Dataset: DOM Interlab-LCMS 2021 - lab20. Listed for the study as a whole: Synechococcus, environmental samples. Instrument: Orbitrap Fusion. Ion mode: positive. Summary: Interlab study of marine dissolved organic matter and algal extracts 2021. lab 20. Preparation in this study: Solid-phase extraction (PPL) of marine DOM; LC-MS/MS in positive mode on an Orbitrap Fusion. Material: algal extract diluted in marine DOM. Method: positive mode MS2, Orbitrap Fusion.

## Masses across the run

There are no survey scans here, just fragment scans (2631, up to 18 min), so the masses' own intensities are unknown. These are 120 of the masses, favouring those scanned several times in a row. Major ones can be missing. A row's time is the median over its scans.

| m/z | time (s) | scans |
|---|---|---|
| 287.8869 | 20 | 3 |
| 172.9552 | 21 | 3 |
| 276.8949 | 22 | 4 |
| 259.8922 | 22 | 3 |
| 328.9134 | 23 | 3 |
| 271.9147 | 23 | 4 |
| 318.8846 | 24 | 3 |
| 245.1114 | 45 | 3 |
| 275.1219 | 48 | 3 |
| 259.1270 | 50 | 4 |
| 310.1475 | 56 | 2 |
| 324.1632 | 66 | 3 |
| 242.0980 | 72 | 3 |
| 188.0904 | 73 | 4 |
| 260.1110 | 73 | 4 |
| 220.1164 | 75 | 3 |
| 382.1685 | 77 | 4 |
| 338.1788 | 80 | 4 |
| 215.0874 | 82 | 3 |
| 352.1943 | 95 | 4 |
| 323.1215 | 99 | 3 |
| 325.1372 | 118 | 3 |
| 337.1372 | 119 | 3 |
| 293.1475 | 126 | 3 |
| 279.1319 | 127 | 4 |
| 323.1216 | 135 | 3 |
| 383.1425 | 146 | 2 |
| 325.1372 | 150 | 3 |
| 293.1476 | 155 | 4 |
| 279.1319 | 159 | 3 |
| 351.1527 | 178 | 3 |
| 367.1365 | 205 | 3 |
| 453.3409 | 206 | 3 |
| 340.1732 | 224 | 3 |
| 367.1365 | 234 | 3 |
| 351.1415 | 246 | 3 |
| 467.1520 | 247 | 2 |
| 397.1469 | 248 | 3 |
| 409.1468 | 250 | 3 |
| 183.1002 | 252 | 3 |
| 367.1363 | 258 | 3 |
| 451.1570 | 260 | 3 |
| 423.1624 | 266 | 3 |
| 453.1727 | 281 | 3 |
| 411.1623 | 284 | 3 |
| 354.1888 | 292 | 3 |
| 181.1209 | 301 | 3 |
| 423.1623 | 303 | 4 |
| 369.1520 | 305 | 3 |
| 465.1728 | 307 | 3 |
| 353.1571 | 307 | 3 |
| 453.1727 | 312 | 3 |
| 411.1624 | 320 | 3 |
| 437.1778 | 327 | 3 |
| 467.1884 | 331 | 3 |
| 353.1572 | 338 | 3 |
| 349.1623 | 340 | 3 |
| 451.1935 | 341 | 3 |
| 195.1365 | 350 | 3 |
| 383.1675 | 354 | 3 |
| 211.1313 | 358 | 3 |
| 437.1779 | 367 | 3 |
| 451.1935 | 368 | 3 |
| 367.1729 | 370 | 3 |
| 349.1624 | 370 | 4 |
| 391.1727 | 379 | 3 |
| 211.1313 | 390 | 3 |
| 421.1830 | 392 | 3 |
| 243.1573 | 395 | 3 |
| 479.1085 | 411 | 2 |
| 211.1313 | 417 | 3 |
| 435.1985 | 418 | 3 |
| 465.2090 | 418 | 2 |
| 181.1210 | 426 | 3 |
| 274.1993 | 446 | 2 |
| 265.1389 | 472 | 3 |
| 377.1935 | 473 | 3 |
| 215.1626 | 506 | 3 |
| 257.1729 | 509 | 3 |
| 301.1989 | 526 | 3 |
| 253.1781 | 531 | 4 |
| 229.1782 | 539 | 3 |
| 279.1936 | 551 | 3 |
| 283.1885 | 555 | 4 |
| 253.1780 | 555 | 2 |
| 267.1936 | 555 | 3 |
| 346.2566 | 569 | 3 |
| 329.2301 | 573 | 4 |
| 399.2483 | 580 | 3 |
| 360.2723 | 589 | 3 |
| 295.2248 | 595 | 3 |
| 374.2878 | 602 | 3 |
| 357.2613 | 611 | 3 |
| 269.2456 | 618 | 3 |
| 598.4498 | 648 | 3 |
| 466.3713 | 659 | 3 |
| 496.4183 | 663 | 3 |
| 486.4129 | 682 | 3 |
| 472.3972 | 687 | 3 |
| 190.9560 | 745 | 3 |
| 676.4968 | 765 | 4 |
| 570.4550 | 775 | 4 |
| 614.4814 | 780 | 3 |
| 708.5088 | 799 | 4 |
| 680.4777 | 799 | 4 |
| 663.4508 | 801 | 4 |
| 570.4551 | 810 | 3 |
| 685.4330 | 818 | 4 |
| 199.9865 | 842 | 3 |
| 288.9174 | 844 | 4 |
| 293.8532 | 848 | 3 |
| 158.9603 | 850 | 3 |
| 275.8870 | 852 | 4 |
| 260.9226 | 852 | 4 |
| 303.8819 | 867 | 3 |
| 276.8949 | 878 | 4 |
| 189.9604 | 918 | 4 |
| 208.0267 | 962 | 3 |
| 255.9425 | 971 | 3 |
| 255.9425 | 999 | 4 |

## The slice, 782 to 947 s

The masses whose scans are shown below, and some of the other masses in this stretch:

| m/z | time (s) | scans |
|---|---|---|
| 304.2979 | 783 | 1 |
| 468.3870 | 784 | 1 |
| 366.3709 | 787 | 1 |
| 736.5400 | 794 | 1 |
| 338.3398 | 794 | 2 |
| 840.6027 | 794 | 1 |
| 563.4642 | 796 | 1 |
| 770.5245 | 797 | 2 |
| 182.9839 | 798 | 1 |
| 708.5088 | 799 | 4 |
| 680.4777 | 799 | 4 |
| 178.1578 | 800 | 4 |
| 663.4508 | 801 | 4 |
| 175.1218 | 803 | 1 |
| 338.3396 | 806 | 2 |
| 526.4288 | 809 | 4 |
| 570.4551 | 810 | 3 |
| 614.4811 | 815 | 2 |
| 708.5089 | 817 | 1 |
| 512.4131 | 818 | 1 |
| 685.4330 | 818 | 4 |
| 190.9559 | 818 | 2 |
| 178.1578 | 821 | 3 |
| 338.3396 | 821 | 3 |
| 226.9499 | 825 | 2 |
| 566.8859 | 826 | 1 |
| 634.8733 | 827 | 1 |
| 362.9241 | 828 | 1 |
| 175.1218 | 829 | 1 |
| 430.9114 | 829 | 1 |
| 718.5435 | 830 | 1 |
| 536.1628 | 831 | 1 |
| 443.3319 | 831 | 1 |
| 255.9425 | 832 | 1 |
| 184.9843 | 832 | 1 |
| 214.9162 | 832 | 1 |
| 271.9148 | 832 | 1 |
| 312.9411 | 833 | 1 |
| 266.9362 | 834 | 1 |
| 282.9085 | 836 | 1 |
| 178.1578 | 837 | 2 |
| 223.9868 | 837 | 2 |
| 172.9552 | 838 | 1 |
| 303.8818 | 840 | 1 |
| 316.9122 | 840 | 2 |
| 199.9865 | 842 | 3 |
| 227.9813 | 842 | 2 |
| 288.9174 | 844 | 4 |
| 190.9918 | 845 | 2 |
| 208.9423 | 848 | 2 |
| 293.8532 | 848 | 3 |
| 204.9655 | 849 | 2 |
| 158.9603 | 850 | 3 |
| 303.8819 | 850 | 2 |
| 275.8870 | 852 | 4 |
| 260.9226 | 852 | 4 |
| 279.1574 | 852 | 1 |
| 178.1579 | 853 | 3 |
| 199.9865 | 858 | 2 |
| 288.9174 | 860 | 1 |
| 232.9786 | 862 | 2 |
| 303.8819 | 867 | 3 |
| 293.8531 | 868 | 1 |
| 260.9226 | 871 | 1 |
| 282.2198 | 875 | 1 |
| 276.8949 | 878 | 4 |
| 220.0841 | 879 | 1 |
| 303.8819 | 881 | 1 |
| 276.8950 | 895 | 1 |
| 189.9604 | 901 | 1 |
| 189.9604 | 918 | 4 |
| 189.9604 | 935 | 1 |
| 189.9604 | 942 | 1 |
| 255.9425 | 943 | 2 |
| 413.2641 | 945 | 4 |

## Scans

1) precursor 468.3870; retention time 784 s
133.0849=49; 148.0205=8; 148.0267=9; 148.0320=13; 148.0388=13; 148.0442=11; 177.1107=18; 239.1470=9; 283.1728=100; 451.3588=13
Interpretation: C24H54NO7+; most likely C24H50O7 as [M+NH4]+. No structure assigned. (p = 0.74). Likely class: Organooxygen compounds.
Chance of each structure for C24H50O7 [M+NH4]+: Hexaethylene glycol monododecyl ether, CCCCCCCCCCCCOCCOCCOCCOCCOCCOCCO, p=0.38; CC(C)CC(C)CC(CC(C)C)OCCOCCOCCOCCOCCOCCO, p=0.05; none of these, p=0.57
Peak formulas, by exact mass: 451.3588 = C24H51O7+; 283.1728 = C12H27O7+; 239.1470 = C10H23O6+

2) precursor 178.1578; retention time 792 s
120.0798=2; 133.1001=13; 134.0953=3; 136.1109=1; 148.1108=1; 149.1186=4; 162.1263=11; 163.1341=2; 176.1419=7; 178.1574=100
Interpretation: Composition C12H20N+; not identified further. (p = 1.00). Likely class: Benzene and substituted derivatives.
Peak formulas, by exact mass: 178.1574 = precursor; 163.1341 = C11H17N+•; 162.1263 = C11H16N+; 149.1186 = C10H15N+•; 148.1108 = C10H14N+; 136.1109 = C9H14N+; 134.0953 = C9H12N+; 133.1001 = C10H13+; 120.0798 = C8H10N+

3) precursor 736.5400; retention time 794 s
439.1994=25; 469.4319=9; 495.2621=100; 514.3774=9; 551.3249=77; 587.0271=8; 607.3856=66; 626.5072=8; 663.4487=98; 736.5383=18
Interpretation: Tentative formulas, best first: C39H75N3NaO8+, score 0.08.

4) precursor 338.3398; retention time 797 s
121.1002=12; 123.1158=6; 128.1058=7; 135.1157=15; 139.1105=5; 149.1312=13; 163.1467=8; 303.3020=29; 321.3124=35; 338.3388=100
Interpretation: Lipid FA 22:1 amide (C22H43NO, [M+H]+), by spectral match.
Peak formulas, by exact mass: 338.3388 = precursor; 321.3124 = C22H41O+; 303.3020 = C22H39+; 163.1467 = C12H19+; 149.1312 = C11H17+; 139.1105 = C9H15O+; 135.1157 = C10H15+; 128.1058 = C7H14NO+; 123.1158 = C9H15+; 121.1002 = C9H13+

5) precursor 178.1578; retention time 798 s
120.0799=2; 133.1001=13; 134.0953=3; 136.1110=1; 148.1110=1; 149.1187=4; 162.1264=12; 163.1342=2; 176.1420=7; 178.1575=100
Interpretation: Composition C12H20N+; not identified further. (p = 1.00).
Peak formulas, by exact mass: 178.1575 = precursor; 163.1342 = C11H17N+•; 162.1264 = C11H16N+; 149.1187 = C10H15N+•; 148.1110 = C10H14N+; 136.1110 = C9H14N+; 134.0953 = C9H12N+; 133.1001 = C10H13+; 120.0799 = C8H10N+

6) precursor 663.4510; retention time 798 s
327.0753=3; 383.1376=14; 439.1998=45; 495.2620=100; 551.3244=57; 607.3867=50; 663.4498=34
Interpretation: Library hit: Tris(2,4-di-tert-butylphenyl)phosphate; C42H63O4P; [M+H]+; C(C)(C)(C)c1cc(C(C)(C)C)ccc1OP(=O)(Oc1ccc(C(C)(C)C)cc1C(C)(C)C)Oc1ccc(C(C)(C)C)cc1C(C)(C)C.
Peak formulas, by exact mass: 663.4498 = precursor; 607.3867 = C38H56O4P+; 551.3244 = C34H48O4P+; 495.2620 = C30H40O4P+; 439.1998 = C26H32O4P+; 383.1376 = C22H24O4P+

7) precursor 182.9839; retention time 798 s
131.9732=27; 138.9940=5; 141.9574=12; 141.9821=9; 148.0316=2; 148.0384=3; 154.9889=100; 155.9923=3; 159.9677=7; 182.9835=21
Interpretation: Reads as inorganic or metal-containing ion. A better scan would help confirm this. (p = 0.78)

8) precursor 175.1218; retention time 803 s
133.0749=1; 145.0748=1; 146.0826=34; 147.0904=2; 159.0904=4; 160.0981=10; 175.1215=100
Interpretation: C11H15N2+; most likely C11H14N2 as [M+H]+. No structure assigned. (p = 0.91).
Chance of each structure: 6-methyl-2-propyl-1H-benzimidazole, CCCc1nc2ccc(C)cc2[nH]1 as [M+H]+, p=0.19; 1-ethyl-2,3-dimethylbenzimidazol-3-ium, CCn1c(C)[n+](C)c2ccccc21 as [M]+, p=0.03; none of these, p=0.78
Peak formulas, by exact mass: 175.1215 = precursor; 160.0981 = C10H12N2+•; 159.0904 = C10H11N2+; 147.0904 = C9H11N2+; 146.0826 = C9H10N2+•

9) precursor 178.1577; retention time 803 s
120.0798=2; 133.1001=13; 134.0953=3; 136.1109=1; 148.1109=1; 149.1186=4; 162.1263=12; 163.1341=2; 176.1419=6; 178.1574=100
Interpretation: C12H20N+; most likely C12H19N as [M+H]+. No structure assigned. (p = 0.97). Likely class: Benzene and substituted derivatives.
Chance of each structure for C12H19N [M+H]+: 2,6-Diisopropylaniline, CC(C)c1cccc(C(C)C)c1N, p=0.30; none of these, p=0.70
Peak formulas, by exact mass: 178.1574 = precursor; 163.1341 = C11H17N+•; 162.1263 = C11H16N+; 149.1186 = C10H15N+•; 148.1109 = C10H14N+; 136.1109 = C9H14N+; 134.0953 = C9H12N+; 133.1001 = C10H13+; 120.0798 = C8H10N+

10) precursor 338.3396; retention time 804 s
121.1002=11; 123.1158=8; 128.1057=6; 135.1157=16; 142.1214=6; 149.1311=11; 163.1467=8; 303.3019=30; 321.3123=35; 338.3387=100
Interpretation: C22H43NO, seen as [M+H]+: FA 22:1 amide. Double-bond position and branching are not determined.
Peak formulas, by exact mass: 338.3387 = precursor; 321.3123 = C22H41O+; 303.3019 = C22H39+; 163.1467 = C12H19+; 149.1311 = C11H17+; 142.1214 = C8H16NO+; 135.1157 = C10H15+; 128.1057 = C7H14NO+; 123.1158 = C9H15+; 121.1002 = C9H13+

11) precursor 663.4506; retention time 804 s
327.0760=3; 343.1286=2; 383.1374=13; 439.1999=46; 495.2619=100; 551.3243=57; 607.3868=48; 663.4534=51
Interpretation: Neutral formula C42H63O4P ([M+H]+); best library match Tris(2,4-di-tert-butylphenyl)phosphate, SMILES CC(C)(C)c1ccc(OP(=O)(Oc2ccc(C(C)(C)C)cc2C(C)(C)C)Oc2ccc(C(C)(C)C)cc2C(C)(C)C)c(C(C)(C)C)c1. A positional isomer or stereoisomer could give the same spectrum.
Peak formulas, by exact mass: 663.4534 = precursor; 607.3868 = C38H56O4P+; 551.3243 = C34H48O4P+; 495.2619 = C30H40O4P+; 439.1999 = C26H32O4P+; 383.1374 = C22H24O4P+

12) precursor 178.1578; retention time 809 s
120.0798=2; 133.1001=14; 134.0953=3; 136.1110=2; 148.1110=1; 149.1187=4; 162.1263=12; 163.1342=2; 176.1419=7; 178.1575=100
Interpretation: C12H20N+; most likely C12H19N as [M+H]+. No structure assigned. (p = 0.97).
Chance of each structure for C12H19N [M+H]+: 2,6-Diisopropylaniline, CC(C)c1cccc(C(C)C)c1N, p=0.30; none of these, p=0.70
Peak formulas, by exact mass: 178.1575 = precursor; 163.1342 = C11H17N+•; 162.1263 = C11H16N+; 149.1187 = C10H15N+•; 148.1110 = C10H14N+; 136.1110 = C9H14N+; 134.0953 = C9H12N+; 133.1001 = C10H13+; 120.0798 = C8H10N+

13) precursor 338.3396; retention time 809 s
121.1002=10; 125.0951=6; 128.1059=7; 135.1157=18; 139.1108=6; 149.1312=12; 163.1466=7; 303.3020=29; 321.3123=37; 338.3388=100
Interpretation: [M+H]+ of FA 22:1 amide, C22H43NO; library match, given at the level the spectrum supports.
Peak formulas, by exact mass: 338.3388 = precursor; 321.3123 = C22H41O+; 303.3020 = C22H39+; 163.1466 = C12H19+; 149.1312 = C11H17+; 139.1108 = C9H15O+; 135.1157 = C10H15+; 128.1059 = C7H14NO+; 121.1002 = C9H13+

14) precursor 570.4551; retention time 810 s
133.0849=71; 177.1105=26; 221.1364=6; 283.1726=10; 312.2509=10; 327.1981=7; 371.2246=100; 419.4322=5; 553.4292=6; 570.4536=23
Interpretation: C29H64NO9+; most likely C29H60O9 as [M+NH4]+. No structure assigned. (p = 0.91).
Chance of each structure for C29H60O9 [M+NH4]+: CCCCCCCCCCCC(C)OCCOCCOCCOCCOCCOCCOCCOCCO, p=0.23; CCCCCCCCCCCCCOCCOCCOCCOCCOCCOCCOCCOCCO, p=0.06; CCCCCCC(CCCCCC)OCCOCCOCCOCCOCCOCCOCCOCCO (in silico), p=0.03; none of these, p=0.68
Peak formulas, by exact mass: 570.4536 = precursor; 371.2246 = C16H35O9+; 327.1981 = C14H31O8+; 312.2509 = C18H34NO3+; 283.1726 = C12H27O7+; 221.1364 = C10H21O5+; 177.1105 = C8H17O4+; 133.0849 = C6H13O3+

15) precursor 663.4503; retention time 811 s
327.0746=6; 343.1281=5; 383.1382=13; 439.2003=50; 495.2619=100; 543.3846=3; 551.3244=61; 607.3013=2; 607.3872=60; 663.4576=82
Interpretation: Neutral formula C42H63O4P ([M+H]+); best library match Tris(2,4-di-tert-butylphenyl)phosphate, SMILES CC(C)(C)c1cc(C(C)(C)C)ccc1OP(=O)(Oc1ccc(C(C)(C)C)cc1C(C)(C)C)Oc1ccc(C(C)(C)C)cc1C(C)(C)C. Regioisomers cannot be ruled out by MS2.
Peak formulas, by exact mass: 607.3872 = C38H56O4P+; 551.3244 = C34H48O4P+; 495.2619 = C30H40O4P+; 439.2003 = C26H32O4P+; 383.1382 = C22H24O4P+

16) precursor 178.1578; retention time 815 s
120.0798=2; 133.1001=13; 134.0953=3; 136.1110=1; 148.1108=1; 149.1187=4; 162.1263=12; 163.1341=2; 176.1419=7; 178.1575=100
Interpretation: C12H20N+; most likely C12H19N as [M+H]+. No structure assigned. (p = 0.97).
Chance of each structure for C12H19N [M+H]+: 2,6-Diisopropylaniline, CC(C)c1cccc(C(C)C)c1N, p=0.30; none of these, p=0.70
Peak formulas, by exact mass: 178.1575 = precursor; 163.1341 = C11H17N+•; 162.1263 = C11H16N+; 149.1187 = C10H15N+•; 148.1108 = C10H14N+; 136.1110 = C9H14N+; 134.0953 = C9H12N+; 133.1001 = C10H13+; 120.0798 = C8H10N+

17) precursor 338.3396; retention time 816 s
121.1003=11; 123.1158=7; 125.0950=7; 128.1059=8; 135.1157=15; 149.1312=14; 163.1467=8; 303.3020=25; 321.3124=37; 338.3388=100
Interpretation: FA 22:1 amide, C22H43NO, [M+H]+ (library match).
Peak formulas, by exact mass: 338.3388 = precursor; 321.3124 = C22H41O+; 303.3020 = C22H39+; 163.1467 = C12H19+; 149.1312 = C11H17+; 135.1157 = C10H15+; 128.1059 = C7H14NO+; 123.1158 = C9H15+; 121.1003 = C9H13+

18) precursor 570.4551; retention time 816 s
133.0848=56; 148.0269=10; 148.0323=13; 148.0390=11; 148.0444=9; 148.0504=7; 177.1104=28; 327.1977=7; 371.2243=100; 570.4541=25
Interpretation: C29H64NO9+; most likely C29H60O9 as [M+NH4]+. No structure assigned. A better scan would help confirm this. (p = 0.78).
Chance of each structure for C29H60O9 [M+NH4]+: CCCCCCCCCCCC(C)OCCOCCOCCOCCOCCOCCOCCOCCO, p=0.17; CCCCCCCCCCCCCOCCOCCOCCOCCOCCOCCOCCOCCO, p=0.05; none of these, p=0.78
Peak formulas, by exact mass: 570.4541 = precursor; 371.2243 = C16H35O9+; 327.1977 = C14H31O8+; 177.1104 = C8H17O4+; 133.0848 = C6H13O3+

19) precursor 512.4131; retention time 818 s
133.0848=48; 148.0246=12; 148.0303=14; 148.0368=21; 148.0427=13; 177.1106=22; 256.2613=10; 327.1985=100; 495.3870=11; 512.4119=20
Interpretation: Neutral losses: NH3 to 495.3870. Small ions: 133.0848 C6H13O3+. Commonly read as 133.0848 (polyethylene glycol unit), though other structures fit.

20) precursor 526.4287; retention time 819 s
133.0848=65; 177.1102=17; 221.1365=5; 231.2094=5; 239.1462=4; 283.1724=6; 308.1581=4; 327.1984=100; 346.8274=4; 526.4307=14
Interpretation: C27H60NO8+; most likely C27H56O8 as [M+NH4]+. No structure assigned. (p = 0.94).
Chance of each structure for C27H56O8 [M+NH4]+: CCCCCCCCCCCCCOCCOCCOCCOCCOCCOCCOCCO, p=0.17; CCCCCCCCCCCC(C)OCCOCCOCCOCCOCCOCCOCCO (in silico), p=0.09; none of these, p=0.74
Peak formulas, by exact mass: 526.4307 = precursor; 327.1984 = C14H31O8+; 283.1724 = C12H27O7+; 239.1462 = C10H23O6+; 231.2094 = C17H27+

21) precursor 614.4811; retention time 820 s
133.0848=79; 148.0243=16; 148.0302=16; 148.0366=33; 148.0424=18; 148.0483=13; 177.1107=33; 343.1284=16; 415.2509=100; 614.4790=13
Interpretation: Small ions: 133.0848 C6H13O3+. Commonly read as 133.0848 (polyethylene glycol unit), though other structures fit.

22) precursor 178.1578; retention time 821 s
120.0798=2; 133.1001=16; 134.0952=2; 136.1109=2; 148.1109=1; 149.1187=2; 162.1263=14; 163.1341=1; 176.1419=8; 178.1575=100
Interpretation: C12H20N+; most likely C12H19N as [M+H]+. No structure assigned. (p = 0.98).
Chance of each structure for C12H19N [M+H]+: 2,6-Diisopropylaniline, CC(C)c1cccc(C(C)C)c1N, p=0.31; none of these, p=0.69
Peak formulas, by exact mass: 178.1575 = precursor; 162.1263 = C11H16N+; 149.1187 = C10H15N+•; 148.1109 = C10H14N+; 136.1109 = C9H14N+; 134.0952 = C9H12N+; 133.1001 = C10H13+; 120.0798 = C8H10N+

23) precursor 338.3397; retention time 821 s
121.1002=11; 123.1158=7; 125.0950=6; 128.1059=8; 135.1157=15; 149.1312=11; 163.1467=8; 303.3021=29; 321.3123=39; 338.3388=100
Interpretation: Lipid FA 22:1 amide (C22H43NO, [M+H]+), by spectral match. Double-bond position and branching are not determined.
Peak formulas, by exact mass: 338.3388 = precursor; 321.3123 = C22H41O+; 303.3021 = C22H39+; 163.1467 = C12H19+; 149.1312 = C11H17+; 135.1157 = C10H15+; 128.1059 = C7H14NO+; 123.1158 = C9H15+; 121.1002 = C9H13+

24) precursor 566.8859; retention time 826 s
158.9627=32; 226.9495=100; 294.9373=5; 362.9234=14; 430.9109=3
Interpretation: Reads as salt cluster ion. (p = 0.80)

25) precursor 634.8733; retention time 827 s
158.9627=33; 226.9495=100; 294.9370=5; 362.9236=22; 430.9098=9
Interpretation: Reads as salt cluster ion. (p = 0.80)

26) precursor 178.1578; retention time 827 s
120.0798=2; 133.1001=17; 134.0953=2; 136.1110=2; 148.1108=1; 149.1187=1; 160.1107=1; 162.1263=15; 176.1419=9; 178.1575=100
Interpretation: C12H20N+; most likely C12H19N as [M+H]+. No structure assigned. (p = 0.98).
Chance of each structure for C12H19N [M+H]+: 2,6-Diisopropylaniline, CC(C)c1cccc(C(C)C)c1N, p=0.31; none of these, p=0.69
Peak formulas, by exact mass: 178.1575 = precursor; 162.1263 = C11H16N+; 148.1108 = C10H14N+; 136.1110 = C9H14N+; 134.0953 = C9H12N+; 133.1001 = C10H13+; 120.0798 = C8H10N+

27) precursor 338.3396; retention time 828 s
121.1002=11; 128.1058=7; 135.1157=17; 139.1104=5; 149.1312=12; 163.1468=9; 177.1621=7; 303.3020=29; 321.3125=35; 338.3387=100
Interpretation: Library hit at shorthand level: FA 22:1 amide | C22H43NO | [M+H]+.
Peak formulas, by exact mass: 338.3387 = precursor; 321.3125 = C22H41O+; 303.3020 = C22H39+; 177.1621 = C13H21+; 163.1468 = C12H19+; 149.1312 = C11H17+; 139.1104 = C9H15O+; 135.1157 = C10H15+; 128.1058 = C7H14NO+; 121.1002 = C9H13+

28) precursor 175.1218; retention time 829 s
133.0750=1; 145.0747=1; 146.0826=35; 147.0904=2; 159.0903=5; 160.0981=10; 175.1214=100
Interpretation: C11H15N2+; most likely C11H14N2 as [M+H]+. No structure assigned. (p = 0.91).
Chance of each structure: 6-methyl-2-propyl-1H-benzimidazole, CCCc1nc2ccc(C)cc2[nH]1 as [M+H]+, p=0.19; 1-ethyl-2,3-dimethylbenzimidazol-3-ium, CCn1c(C)[n+](C)c2ccccc21 as [M]+, p=0.03; none of these, p=0.78
Peak formulas, by exact mass: 175.1214 = precursor; 160.0981 = C10H12N2+•; 159.0903 = C10H11N2+; 147.0904 = C9H11N2+; 146.0826 = C9H10N2+•

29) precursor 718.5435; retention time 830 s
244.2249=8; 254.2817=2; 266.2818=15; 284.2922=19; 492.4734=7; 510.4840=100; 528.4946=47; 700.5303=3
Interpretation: C39H76NO10+; most likely C39H75NO10 as [M+H]+. No structure assigned. (p = 0.92).
Chance of each structure for C39H75NO10 [M+H]+: CCCCCCCCCCCCCCCC(O)C(COC1OC(C(=O)OC)C(O)C(O)C1O)NC(=O)C(O)CCCCCCCCCCCC, p=0.16; none of these, p=0.84
Peak formulas, by exact mass: 528.4946 = C32H66NO4+; 510.4840 = C32H64NO3+; 492.4734 = C32H62NO2+; 284.2922 = C18H38NO+; 266.2818 = C18H36N+; 244.2249 = C14H30NO2+

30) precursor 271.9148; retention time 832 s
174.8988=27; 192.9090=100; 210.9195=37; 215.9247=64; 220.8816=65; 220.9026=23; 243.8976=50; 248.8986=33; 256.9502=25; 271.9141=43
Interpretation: Reads as inorganic or metal-containing ion. (p = 0.80)

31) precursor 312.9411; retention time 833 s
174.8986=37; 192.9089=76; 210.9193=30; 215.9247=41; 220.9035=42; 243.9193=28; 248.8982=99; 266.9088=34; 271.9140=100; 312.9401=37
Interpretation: Reads as inorganic or metal-containing ion. (p = 0.80)

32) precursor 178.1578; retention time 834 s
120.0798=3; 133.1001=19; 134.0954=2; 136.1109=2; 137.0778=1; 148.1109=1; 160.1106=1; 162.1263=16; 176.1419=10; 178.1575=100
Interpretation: C12H20N+; most likely C12H19N as [M+H]+. No structure assigned. (p = 0.98).
Chance of each structure for C12H19N [M+H]+: 2,6-Diisopropylaniline, CC(C)c1cccc(C(C)C)c1N, p=0.31; none of these, p=0.69
Peak formulas, by exact mass: 178.1575 = precursor; 162.1263 = C11H16N+; 148.1109 = C10H14N+; 136.1109 = C9H14N+; 134.0954 = C9H12N+; 133.1001 = C10H13+; 120.0798 = C8H10N+

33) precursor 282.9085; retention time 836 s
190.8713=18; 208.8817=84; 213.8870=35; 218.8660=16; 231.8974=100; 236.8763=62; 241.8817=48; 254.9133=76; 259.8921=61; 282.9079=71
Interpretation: Reads as inorganic or metal-containing ion. (p = 0.80)

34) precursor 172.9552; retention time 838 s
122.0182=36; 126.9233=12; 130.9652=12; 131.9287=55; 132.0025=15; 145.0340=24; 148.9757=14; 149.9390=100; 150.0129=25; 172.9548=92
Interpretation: Reads as inorganic or metal-containing ion. (p = 0.80)

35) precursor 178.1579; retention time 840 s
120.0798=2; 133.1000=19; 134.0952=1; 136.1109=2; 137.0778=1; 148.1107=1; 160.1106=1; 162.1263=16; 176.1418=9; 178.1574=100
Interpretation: C12H20N+; most likely C12H19N as [M+H]+. No structure assigned. (p = 0.98).
Chance of each structure for C12H19N [M+H]+: 2,6-Diisopropylaniline, CC(C)c1cccc(C(C)C)c1N, p=0.31; none of these, p=0.69
Peak formulas, by exact mass: 178.1574 = precursor; 162.1263 = C11H16N+; 148.1107 = C10H14N+; 136.1109 = C9H14N+; 134.0952 = C9H12N+; 133.1000 = C10H13+; 120.0798 = C8H10N+

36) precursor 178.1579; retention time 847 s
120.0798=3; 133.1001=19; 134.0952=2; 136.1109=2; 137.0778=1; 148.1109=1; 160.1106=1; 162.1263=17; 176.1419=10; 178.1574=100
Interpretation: C12H20N+; most likely C12H19N as [M+H]+. No structure assigned. (p = 0.98).
Chance of each structure for C12H19N [M+H]+: 2,6-Diisopropylaniline, CC(C)c1cccc(C(C)C)c1N, p=0.31; none of these, p=0.69
Peak formulas, by exact mass: 178.1574 = precursor; 162.1263 = C11H16N+; 148.1109 = C10H14N+; 136.1109 = C9H14N+; 134.0952 = C9H12N+; 133.1001 = C10H13+; 120.0798 = C8H10N+

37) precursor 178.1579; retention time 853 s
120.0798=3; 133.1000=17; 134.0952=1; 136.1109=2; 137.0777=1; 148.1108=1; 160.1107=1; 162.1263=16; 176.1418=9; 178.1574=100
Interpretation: C12H20N+; most likely C12H19N as [M+H]+. No structure assigned. (p = 0.98).
Chance of each structure for C12H19N [M+H]+: 2,6-Diisopropylaniline, CC(C)c1cccc(C(C)C)c1N, p=0.31; none of these, p=0.69
Peak formulas, by exact mass: 178.1574 = precursor; 162.1263 = C11H16N+; 148.1108 = C10H14N+; 136.1109 = C9H14N+; 134.0952 = C9H12N+; 133.1000 = C10H13+; 120.0798 = C8H10N+

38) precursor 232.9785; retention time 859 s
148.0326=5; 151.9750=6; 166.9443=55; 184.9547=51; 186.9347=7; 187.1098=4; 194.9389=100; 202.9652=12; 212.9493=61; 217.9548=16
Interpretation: Reads as inorganic or metal-containing ion. (p = 0.80)

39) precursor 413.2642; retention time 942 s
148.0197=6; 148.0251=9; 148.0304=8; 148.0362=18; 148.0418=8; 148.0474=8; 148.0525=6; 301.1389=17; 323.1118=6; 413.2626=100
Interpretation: Composition C24H38NaO4+; not identified further. A better scan would help confirm this.

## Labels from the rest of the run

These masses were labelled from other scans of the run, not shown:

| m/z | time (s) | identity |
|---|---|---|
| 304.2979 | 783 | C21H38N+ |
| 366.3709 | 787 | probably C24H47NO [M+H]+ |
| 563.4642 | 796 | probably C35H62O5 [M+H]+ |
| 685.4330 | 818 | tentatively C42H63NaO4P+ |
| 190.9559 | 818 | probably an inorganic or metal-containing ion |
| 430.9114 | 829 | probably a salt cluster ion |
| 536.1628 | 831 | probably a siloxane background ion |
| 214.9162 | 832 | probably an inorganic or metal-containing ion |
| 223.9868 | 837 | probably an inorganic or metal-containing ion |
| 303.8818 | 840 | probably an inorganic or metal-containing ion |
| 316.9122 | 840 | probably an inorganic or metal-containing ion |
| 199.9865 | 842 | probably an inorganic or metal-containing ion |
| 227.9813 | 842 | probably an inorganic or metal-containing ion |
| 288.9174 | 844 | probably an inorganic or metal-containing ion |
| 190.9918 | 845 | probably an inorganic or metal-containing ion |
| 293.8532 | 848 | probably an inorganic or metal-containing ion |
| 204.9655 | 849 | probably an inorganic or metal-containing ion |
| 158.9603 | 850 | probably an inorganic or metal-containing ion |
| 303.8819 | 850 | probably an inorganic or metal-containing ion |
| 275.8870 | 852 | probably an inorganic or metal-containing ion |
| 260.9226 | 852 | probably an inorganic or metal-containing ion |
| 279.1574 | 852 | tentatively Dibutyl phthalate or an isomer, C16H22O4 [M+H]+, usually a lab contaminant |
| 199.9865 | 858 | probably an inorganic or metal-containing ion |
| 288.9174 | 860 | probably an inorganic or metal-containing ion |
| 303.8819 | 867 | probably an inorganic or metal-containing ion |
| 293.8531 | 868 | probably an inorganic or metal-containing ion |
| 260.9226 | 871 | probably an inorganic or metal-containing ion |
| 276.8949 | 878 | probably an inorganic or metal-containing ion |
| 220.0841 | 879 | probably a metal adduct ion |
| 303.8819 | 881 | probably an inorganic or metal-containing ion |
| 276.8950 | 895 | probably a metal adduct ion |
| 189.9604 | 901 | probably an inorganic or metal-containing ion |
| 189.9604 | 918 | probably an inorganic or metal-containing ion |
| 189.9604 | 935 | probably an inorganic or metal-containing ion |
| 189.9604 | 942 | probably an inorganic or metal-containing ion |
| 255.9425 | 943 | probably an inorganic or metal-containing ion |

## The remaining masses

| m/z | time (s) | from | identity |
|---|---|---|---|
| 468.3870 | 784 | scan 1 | probably C24H50O7 [M+NH4]+ |
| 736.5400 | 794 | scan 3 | unknown |
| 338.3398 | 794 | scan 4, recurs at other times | putatively FA 22:1 amide, C22H43NO [M+H]+, usually a lab contaminant (perhaps background, or a peak's tail) |
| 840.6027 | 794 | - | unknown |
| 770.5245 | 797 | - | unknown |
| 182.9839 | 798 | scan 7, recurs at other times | probably an inorganic or metal-containing ion (perhaps background, or a peak's tail) |
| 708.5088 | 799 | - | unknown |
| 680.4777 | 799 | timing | probably [M+NH4]+ of the molecule that gives 663.4508 (putatively Tris(2,4-di-tert-butylphenyl)phosphate), usually a lab contaminant |
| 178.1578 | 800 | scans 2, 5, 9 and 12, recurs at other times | probably C12H19N [M+H]+ (perhaps background, or a peak's tail) |
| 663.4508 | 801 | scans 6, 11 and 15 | putatively Tris(2,4-di-tert-butylphenyl)phosphate, C42H63O4P [M+H]+, usually a lab contaminant |
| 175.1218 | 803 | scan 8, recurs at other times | probably C11H14N2 [M+H]+ (perhaps background, or a peak's tail) |
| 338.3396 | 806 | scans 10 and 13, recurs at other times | putatively FA 22:1 amide, C22H43NO [M+H]+, usually a lab contaminant (perhaps background, or a peak's tail) |
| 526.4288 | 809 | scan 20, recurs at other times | probably C27H56O8 [M+NH4]+ (perhaps background, or a peak's tail) |
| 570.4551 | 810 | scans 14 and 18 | probably C29H60O9 [M+NH4]+ |
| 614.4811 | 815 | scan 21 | unknown |
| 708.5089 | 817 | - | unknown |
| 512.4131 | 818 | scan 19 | unknown |
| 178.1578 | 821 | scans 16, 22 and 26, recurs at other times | probably C12H19N [M+H]+ (perhaps background, or a peak's tail) |
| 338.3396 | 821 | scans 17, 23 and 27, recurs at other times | putatively FA 22:1 amide, C22H43NO [M+H]+, usually a lab contaminant (perhaps background, or a peak's tail) |
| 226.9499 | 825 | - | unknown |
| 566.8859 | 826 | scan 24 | probably a salt cluster ion |
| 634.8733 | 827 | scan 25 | probably a salt cluster ion |
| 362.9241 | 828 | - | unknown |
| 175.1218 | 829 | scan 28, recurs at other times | probably C11H14N2 [M+H]+ (perhaps background, or a peak's tail) |
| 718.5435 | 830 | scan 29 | probably C39H75NO10 [M+H]+ |
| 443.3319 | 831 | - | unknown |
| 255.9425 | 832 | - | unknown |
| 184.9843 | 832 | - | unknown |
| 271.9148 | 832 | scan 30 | probably an inorganic or metal-containing ion |
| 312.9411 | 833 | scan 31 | probably an inorganic or metal-containing ion |
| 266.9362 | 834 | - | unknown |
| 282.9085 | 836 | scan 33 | probably an inorganic or metal-containing ion |
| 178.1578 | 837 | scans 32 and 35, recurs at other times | probably C12H19N [M+H]+ (perhaps background, or a peak's tail) |
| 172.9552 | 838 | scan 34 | probably an inorganic or metal-containing ion |
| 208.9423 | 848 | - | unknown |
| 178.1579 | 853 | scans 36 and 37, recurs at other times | probably C12H19N [M+H]+ (perhaps background, or a peak's tail) |
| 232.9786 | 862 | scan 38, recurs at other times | probably an inorganic or metal-containing ion (perhaps background, or a peak's tail) |
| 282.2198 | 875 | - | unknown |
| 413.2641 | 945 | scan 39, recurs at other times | probably C24H38NaO4+ (perhaps background, or a peak's tail) |

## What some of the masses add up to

- At 801 s, 2 masses probably come from one molecule, putatively Tris(2,4-di-tert-butylphenyl)phosphate (C42H63O4P), usually a lab contaminant: 663.4508 [M+H]+ and 680.4777 [M+NH4]+.